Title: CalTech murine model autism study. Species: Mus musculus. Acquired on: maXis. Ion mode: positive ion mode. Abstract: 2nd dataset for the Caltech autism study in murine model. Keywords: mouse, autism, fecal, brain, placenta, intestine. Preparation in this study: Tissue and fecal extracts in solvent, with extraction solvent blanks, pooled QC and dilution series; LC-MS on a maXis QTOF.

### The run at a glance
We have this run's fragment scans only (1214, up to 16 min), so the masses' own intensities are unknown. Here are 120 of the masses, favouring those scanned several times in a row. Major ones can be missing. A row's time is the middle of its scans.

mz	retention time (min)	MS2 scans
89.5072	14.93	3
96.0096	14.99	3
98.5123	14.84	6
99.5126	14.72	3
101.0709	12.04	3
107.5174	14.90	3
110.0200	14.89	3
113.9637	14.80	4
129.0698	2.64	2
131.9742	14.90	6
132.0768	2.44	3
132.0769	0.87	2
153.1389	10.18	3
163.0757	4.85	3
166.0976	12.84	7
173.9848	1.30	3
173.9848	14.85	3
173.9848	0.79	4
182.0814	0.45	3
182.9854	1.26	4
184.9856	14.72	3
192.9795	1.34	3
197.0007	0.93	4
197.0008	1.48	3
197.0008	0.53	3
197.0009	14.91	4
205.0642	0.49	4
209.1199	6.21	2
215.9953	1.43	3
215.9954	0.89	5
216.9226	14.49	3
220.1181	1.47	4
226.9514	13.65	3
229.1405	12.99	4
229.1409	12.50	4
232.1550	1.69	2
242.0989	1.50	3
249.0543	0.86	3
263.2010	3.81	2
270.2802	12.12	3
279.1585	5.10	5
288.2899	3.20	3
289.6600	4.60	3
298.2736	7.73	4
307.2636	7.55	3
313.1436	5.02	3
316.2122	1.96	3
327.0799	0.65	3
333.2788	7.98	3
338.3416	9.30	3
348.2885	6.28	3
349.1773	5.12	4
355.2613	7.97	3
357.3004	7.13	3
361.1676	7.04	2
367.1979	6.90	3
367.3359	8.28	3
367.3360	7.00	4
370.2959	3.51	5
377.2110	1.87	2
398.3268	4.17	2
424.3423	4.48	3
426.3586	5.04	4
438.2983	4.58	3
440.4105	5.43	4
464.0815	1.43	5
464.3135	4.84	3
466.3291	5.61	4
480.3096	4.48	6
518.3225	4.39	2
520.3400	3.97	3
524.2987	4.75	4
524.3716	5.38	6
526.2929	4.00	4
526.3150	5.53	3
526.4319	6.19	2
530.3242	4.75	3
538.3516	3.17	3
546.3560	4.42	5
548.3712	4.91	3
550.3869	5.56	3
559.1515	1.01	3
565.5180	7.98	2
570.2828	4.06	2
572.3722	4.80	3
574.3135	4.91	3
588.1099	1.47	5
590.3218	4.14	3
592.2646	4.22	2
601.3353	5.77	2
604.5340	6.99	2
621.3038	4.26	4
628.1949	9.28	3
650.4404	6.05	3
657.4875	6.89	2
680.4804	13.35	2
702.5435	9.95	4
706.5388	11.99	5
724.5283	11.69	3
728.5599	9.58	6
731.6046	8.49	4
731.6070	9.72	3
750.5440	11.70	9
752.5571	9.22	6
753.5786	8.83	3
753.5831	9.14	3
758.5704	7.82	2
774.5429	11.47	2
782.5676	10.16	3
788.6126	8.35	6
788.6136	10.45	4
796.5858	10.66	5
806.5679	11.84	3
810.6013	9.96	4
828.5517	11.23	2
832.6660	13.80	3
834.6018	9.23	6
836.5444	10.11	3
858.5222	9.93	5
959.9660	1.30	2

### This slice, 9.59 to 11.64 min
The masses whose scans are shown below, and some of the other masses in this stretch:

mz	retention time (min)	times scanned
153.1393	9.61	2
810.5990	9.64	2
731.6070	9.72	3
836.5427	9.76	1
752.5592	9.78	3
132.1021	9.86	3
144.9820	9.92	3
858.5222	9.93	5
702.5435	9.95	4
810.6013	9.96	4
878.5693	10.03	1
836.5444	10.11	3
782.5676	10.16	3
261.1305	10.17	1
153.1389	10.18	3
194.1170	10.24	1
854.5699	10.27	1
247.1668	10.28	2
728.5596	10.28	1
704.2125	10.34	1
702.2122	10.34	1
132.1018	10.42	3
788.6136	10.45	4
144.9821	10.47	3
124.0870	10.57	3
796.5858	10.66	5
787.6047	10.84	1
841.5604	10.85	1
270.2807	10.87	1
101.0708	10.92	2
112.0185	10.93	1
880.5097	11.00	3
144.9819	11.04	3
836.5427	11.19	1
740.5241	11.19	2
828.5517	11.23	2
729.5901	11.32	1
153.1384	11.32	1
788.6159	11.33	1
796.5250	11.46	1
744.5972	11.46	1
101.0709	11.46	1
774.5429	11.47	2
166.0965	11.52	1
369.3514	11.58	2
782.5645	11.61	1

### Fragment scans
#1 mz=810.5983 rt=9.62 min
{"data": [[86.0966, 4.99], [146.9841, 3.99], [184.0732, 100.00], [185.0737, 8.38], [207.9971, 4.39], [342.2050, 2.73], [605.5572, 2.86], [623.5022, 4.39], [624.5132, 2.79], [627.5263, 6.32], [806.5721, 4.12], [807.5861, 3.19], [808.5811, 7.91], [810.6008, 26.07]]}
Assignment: C46H85NO8P+; most likely C46H84NO8P as [M+H]+. No structure assigned. Estimated probability 0.90. Likely class: Glycerophospholipids. This scan alone may not settle the call.
Peak assignments: 86.0966 = C5H12N+; 184.0732 = C5H15NO4P+; 623.5022 = C34H72O7P+; 810.6008 = C46H85NO8P+ precursor

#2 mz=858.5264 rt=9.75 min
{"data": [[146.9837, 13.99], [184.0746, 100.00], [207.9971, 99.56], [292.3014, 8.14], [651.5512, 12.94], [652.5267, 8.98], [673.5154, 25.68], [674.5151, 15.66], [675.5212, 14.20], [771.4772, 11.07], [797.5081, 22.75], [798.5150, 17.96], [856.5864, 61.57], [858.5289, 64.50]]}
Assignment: Tentative composition C46H78NNaO10P+.

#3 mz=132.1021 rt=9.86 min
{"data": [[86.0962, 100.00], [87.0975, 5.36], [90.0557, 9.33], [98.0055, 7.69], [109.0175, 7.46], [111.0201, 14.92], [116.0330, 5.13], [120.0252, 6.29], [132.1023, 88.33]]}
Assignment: C6H14NO2+; most likely C6H13NO2 as [M+H]+. No structure assigned. Estimated probability 0.92. Likely class: Carboxylic acids and derivatives. This scan alone may not settle the call.
Peak assignments: 86.0962 = C5H12N+ (CH2O2 lost); 90.0557 = C3H8NO2+ (C3H6 lost); 132.1023 = C6H14NO2+ precursor
Candidates for C6H13NO2 [M+H]+, with the chance of each: 0.16 Leucine, CC(C)CC(N)C(=O)O; 0.03 Isoleucine, CCC(C)C(N)C(=O)O; 0.81 not listed

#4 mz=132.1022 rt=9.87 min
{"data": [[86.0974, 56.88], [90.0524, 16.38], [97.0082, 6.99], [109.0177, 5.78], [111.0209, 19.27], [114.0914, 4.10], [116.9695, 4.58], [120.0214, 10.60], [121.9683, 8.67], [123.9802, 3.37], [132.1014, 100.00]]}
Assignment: C6H14NO2+; most likely C6H13NO2 as [M+H]+. No structure assigned.

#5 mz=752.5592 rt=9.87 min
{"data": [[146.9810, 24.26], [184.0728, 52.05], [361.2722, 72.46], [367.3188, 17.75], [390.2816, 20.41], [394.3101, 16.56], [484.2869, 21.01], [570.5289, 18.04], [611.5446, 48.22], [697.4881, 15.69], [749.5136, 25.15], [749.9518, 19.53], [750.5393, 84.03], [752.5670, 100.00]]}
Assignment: No formula scored well. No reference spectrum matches.

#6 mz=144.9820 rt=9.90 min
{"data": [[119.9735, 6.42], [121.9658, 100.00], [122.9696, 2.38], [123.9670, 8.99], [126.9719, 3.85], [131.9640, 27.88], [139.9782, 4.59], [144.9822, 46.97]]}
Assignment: Likely inorganic or metal-containing ion. Estimated probability 0.80.

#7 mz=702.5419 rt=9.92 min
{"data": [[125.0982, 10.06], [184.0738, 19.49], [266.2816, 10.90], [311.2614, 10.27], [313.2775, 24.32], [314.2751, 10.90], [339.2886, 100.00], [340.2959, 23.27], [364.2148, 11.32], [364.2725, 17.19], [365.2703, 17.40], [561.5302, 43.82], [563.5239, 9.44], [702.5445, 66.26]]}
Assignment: The ion is C39H77NO7P+. Estimated probability 0.99. Likely class: Glycerophospholipids.
Peak assignments: 184.0738 = C5H15NO4P+; 311.2614 = C22H33N+•; 313.2775 = C22H35N+•; 339.2886 = C21H39O3+; 365.2703 = C22H37O4+; 702.5445 = C39H77NO7P+ precursor

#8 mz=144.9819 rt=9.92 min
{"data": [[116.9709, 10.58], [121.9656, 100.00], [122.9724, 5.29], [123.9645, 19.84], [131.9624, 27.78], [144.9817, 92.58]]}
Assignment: Likely inorganic or metal-containing ion. Estimated probability 0.80.

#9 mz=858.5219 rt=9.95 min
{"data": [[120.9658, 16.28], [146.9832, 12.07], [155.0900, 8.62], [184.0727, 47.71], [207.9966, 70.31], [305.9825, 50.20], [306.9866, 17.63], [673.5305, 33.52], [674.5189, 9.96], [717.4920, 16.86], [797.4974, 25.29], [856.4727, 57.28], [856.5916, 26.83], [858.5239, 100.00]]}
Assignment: The ion is C46H78NNaO10P+. Another ion of the same compound would help confirm this.

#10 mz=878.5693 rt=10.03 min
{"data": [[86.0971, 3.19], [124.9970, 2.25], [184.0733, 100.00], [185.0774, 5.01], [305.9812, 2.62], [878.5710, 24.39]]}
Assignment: Fragments are those of a phosphatidylcholine. Mass fits PC 44:12, C52H80NO8P, as [M+H]+. Only the total of carbons and double bonds is known.
Peak assignments: 184.0733 = C5H15NO4P+; 878.5710 = C52H81NO8P+ precursor

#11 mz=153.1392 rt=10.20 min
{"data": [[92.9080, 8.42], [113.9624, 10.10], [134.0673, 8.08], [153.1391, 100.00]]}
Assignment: Tentative composition C9H17N2+. This scan alone may not settle the call.

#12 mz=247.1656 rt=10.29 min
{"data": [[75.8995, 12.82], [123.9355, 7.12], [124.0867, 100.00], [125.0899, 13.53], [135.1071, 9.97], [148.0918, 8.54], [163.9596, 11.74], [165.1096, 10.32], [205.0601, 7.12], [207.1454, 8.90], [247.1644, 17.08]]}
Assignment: The ion is C12H19N6+. This scan alone may not settle the call. Estimated probability 0.93.
Peak assignments: 124.0867 = C6H10N3+; 247.1644 = C12H19N6+ precursor

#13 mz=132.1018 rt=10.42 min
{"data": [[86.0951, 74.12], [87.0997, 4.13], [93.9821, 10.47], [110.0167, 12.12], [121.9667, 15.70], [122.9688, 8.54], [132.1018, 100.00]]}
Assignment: The ion is C6H14NO2+.

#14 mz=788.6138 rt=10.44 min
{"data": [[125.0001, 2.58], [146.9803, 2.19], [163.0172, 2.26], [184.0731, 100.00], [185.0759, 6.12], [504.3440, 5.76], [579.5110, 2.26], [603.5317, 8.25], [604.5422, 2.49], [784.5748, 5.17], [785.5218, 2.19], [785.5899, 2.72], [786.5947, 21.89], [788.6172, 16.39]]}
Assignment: C44H87NO8P+; most likely C44H86NO8P as [M+H]+. No structure assigned. Estimated probability 0.85. Likely class: Glycerophospholipids. This scan alone may not settle the call.
Peak assignments: 184.0731 = C5H15NO4P+; 504.3440 = C26H51NO6P+; 788.6172 = C44H87NO8P+ precursor

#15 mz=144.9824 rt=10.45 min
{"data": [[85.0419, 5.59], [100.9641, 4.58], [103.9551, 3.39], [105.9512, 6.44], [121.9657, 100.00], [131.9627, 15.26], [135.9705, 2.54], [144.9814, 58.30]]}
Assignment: Likely inorganic or metal-containing ion. Estimated probability 0.80.

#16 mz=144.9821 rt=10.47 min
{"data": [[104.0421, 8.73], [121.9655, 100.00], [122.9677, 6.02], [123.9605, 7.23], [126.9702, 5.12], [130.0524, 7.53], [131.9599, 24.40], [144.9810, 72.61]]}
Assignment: Likely inorganic or metal-containing ion. Estimated probability 0.80.

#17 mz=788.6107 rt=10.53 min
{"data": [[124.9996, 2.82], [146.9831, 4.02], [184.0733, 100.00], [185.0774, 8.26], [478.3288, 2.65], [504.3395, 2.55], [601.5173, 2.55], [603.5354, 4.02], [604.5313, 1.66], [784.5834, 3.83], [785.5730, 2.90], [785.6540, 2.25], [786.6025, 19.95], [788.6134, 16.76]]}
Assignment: C44H87NO8P+; most likely C44H86NO8P as [M+H]+. No structure assigned. Estimated probability 0.94. Likely class: Glycerophospholipids.
Peak assignments: 184.0733 = C5H15NO4P+; 603.5354 = C39H71O4+; 788.6134 = C44H87NO8P+ precursor

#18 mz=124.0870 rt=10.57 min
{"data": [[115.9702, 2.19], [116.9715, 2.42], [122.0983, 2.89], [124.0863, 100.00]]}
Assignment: Tentative composition C6H10N3+.

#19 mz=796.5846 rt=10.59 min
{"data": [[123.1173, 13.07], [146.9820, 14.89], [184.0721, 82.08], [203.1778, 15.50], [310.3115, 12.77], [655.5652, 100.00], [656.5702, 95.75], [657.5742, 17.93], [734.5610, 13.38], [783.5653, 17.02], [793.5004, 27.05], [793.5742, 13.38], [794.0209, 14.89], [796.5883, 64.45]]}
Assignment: The ion is C45H83NO8P+.

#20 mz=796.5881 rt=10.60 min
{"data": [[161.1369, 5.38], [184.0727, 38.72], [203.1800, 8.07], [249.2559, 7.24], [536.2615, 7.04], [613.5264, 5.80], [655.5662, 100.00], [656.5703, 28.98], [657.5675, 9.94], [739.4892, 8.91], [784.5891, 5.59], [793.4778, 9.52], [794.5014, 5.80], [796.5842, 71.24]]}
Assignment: Tentative composition C45H83NO8P+. Estimated probability 0.87. Likely class: Glycerophospholipids.
Peak assignments: 184.0727 = C5H15NO4P+; 203.1800 = C15H23+; 655.5662 = C43H75O4+; 796.5842 = C45H83NO8P+ precursor

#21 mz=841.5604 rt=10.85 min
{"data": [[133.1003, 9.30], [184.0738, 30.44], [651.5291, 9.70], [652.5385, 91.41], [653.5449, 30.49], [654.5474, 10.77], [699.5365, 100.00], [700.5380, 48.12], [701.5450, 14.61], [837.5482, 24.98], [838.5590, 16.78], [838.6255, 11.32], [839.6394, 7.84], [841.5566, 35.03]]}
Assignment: Tentative composition C49H79NO8P+. What was isolated is the M+1 isotope of that ion. Estimated probability 0.61.

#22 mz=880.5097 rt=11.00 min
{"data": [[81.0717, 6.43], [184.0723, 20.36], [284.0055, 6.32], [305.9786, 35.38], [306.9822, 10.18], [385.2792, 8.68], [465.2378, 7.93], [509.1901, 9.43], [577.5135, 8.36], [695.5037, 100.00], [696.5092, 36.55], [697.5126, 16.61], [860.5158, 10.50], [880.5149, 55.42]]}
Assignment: A weak lead: PS 42:9, C48H76NO10P, [M+Na]+. Estimated probability 0.58.
Peak assignments: 305.9786 = C10H6NNaO7P+; 465.2378 = C23H39NaO6P+; 509.1901 = C23H35NaO9P+; 880.5149 = C48H76NNaO10P+ precursor

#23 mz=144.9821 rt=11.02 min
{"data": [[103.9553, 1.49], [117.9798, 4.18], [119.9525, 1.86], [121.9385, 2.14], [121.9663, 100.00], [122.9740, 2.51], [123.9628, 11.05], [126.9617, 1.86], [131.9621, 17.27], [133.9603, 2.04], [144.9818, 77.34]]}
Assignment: Likely inorganic or metal-containing ion. Estimated probability 0.80.

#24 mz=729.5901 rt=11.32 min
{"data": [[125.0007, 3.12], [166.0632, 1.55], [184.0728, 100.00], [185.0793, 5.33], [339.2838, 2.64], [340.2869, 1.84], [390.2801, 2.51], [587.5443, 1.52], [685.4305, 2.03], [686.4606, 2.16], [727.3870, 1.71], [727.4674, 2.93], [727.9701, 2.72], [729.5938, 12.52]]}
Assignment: Lipid: SM 36:2;O2 (C41H81N2O6P, [M+H]+). Only the total of carbons and double bonds is known.
Peak assignments: 184.0728 = C5H15NO4P+; 729.5938 = C41H82N2O6P+ precursor

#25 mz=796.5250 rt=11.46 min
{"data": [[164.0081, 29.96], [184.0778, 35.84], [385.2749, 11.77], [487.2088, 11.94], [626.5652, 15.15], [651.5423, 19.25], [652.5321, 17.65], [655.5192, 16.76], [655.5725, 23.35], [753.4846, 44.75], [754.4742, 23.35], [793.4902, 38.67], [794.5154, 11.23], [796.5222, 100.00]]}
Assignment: Tentative composition C45H76NNaO7P+. Another ion of the same compound would help confirm this.

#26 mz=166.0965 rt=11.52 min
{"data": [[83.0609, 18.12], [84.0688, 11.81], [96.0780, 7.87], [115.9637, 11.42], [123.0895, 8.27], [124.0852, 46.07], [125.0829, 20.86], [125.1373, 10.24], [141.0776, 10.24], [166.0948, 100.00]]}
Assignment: Losses from the precursor: C2H2O to 124.0852. By mass alone: 83.0609 C4H7N2+. No formula scored well. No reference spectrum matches.

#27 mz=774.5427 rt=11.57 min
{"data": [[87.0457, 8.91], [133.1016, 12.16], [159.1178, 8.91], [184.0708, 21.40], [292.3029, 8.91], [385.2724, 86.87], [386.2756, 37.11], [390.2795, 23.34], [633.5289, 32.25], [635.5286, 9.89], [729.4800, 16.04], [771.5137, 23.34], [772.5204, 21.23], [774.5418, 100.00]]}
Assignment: The ion is C45H77NO7P+. Estimated probability 0.97. Likely class: Glycerophospholipids.
Peak assignments: 133.1016 = C10H13+; 159.1178 = C12H15+; 633.5289 = C39H72NO3P+•; 774.5418 = C45H77NO7P+ precursor

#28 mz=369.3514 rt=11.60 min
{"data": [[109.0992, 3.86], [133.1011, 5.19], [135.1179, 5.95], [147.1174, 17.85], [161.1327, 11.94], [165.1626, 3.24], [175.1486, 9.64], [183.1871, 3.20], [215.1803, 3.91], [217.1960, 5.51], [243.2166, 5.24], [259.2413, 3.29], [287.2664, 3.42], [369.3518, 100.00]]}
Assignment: The ion is C27H45+. Estimated probability 1.00. Likely class: Steroids and steroid derivatives.
Peak assignments: 133.1011 = C10H13+; 135.1179 = C10H15+; 147.1174 = C11H15+; 161.1327 = C12H17+; 175.1486 = C13H19+; 215.1803 = C16H23+; 217.1960 = C16H25+; 259.2413 = C19H31+; 369.3518 = C27H45+ precursor

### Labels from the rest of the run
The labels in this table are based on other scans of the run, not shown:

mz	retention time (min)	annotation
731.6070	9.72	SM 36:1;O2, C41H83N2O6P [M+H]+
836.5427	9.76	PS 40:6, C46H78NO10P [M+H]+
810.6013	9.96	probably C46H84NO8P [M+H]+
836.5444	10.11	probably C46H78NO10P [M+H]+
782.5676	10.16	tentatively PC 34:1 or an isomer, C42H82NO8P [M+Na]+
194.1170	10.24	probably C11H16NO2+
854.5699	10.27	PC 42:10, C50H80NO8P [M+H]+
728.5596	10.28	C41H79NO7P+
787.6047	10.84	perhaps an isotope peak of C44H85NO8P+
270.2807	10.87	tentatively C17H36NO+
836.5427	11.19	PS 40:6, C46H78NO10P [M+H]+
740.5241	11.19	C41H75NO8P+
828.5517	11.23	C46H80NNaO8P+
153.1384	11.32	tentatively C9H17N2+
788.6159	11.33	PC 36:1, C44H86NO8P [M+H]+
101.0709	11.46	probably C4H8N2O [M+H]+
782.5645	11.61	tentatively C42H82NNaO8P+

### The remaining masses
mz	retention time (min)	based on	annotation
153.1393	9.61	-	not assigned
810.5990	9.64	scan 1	probably C46H84NO8P [M+H]+
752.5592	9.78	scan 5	not assigned
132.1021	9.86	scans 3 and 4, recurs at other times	probably C6H13NO2 [M+H]+ (perhaps background, or a peak's tail)
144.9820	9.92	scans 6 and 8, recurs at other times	probably an inorganic or metal-containing ion (perhaps background, or a peak's tail)
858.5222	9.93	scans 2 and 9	tentatively C46H78NNaO10P+
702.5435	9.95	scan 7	C39H77NO7P+
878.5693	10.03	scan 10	PC 44:12, C52H80NO8P [M+H]+
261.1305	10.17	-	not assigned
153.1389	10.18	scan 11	tentatively C9H17N2+
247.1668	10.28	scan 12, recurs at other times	probably C12H19N6+ (perhaps background, or a peak's tail)
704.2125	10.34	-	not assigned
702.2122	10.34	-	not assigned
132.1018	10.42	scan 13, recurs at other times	probably C6H14NO2+ (perhaps background, or a peak's tail)
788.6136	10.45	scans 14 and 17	probably C44H86NO8P [M+H]+
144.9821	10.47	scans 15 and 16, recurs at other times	probably an inorganic or metal-containing ion (perhaps background, or a peak's tail)
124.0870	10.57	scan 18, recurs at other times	tentatively C6H10N3+ (perhaps background, or a peak's tail)
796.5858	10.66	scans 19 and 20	probably C45H83NO8P+
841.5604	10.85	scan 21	perhaps an isotope peak of C49H79NO8P+
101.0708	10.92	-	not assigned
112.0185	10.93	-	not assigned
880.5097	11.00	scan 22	tentatively PS 42:9, C48H76NO10P [M+Na]+
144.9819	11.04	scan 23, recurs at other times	probably an inorganic or metal-containing ion (perhaps background, or a peak's tail)
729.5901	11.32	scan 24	SM 36:2;O2, C41H81N2O6P [M+H]+
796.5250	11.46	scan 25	tentatively C45H76NNaO7P+
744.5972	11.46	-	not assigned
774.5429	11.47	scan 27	C45H77NO7P+
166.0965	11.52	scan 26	not assigned
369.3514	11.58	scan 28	C27H45+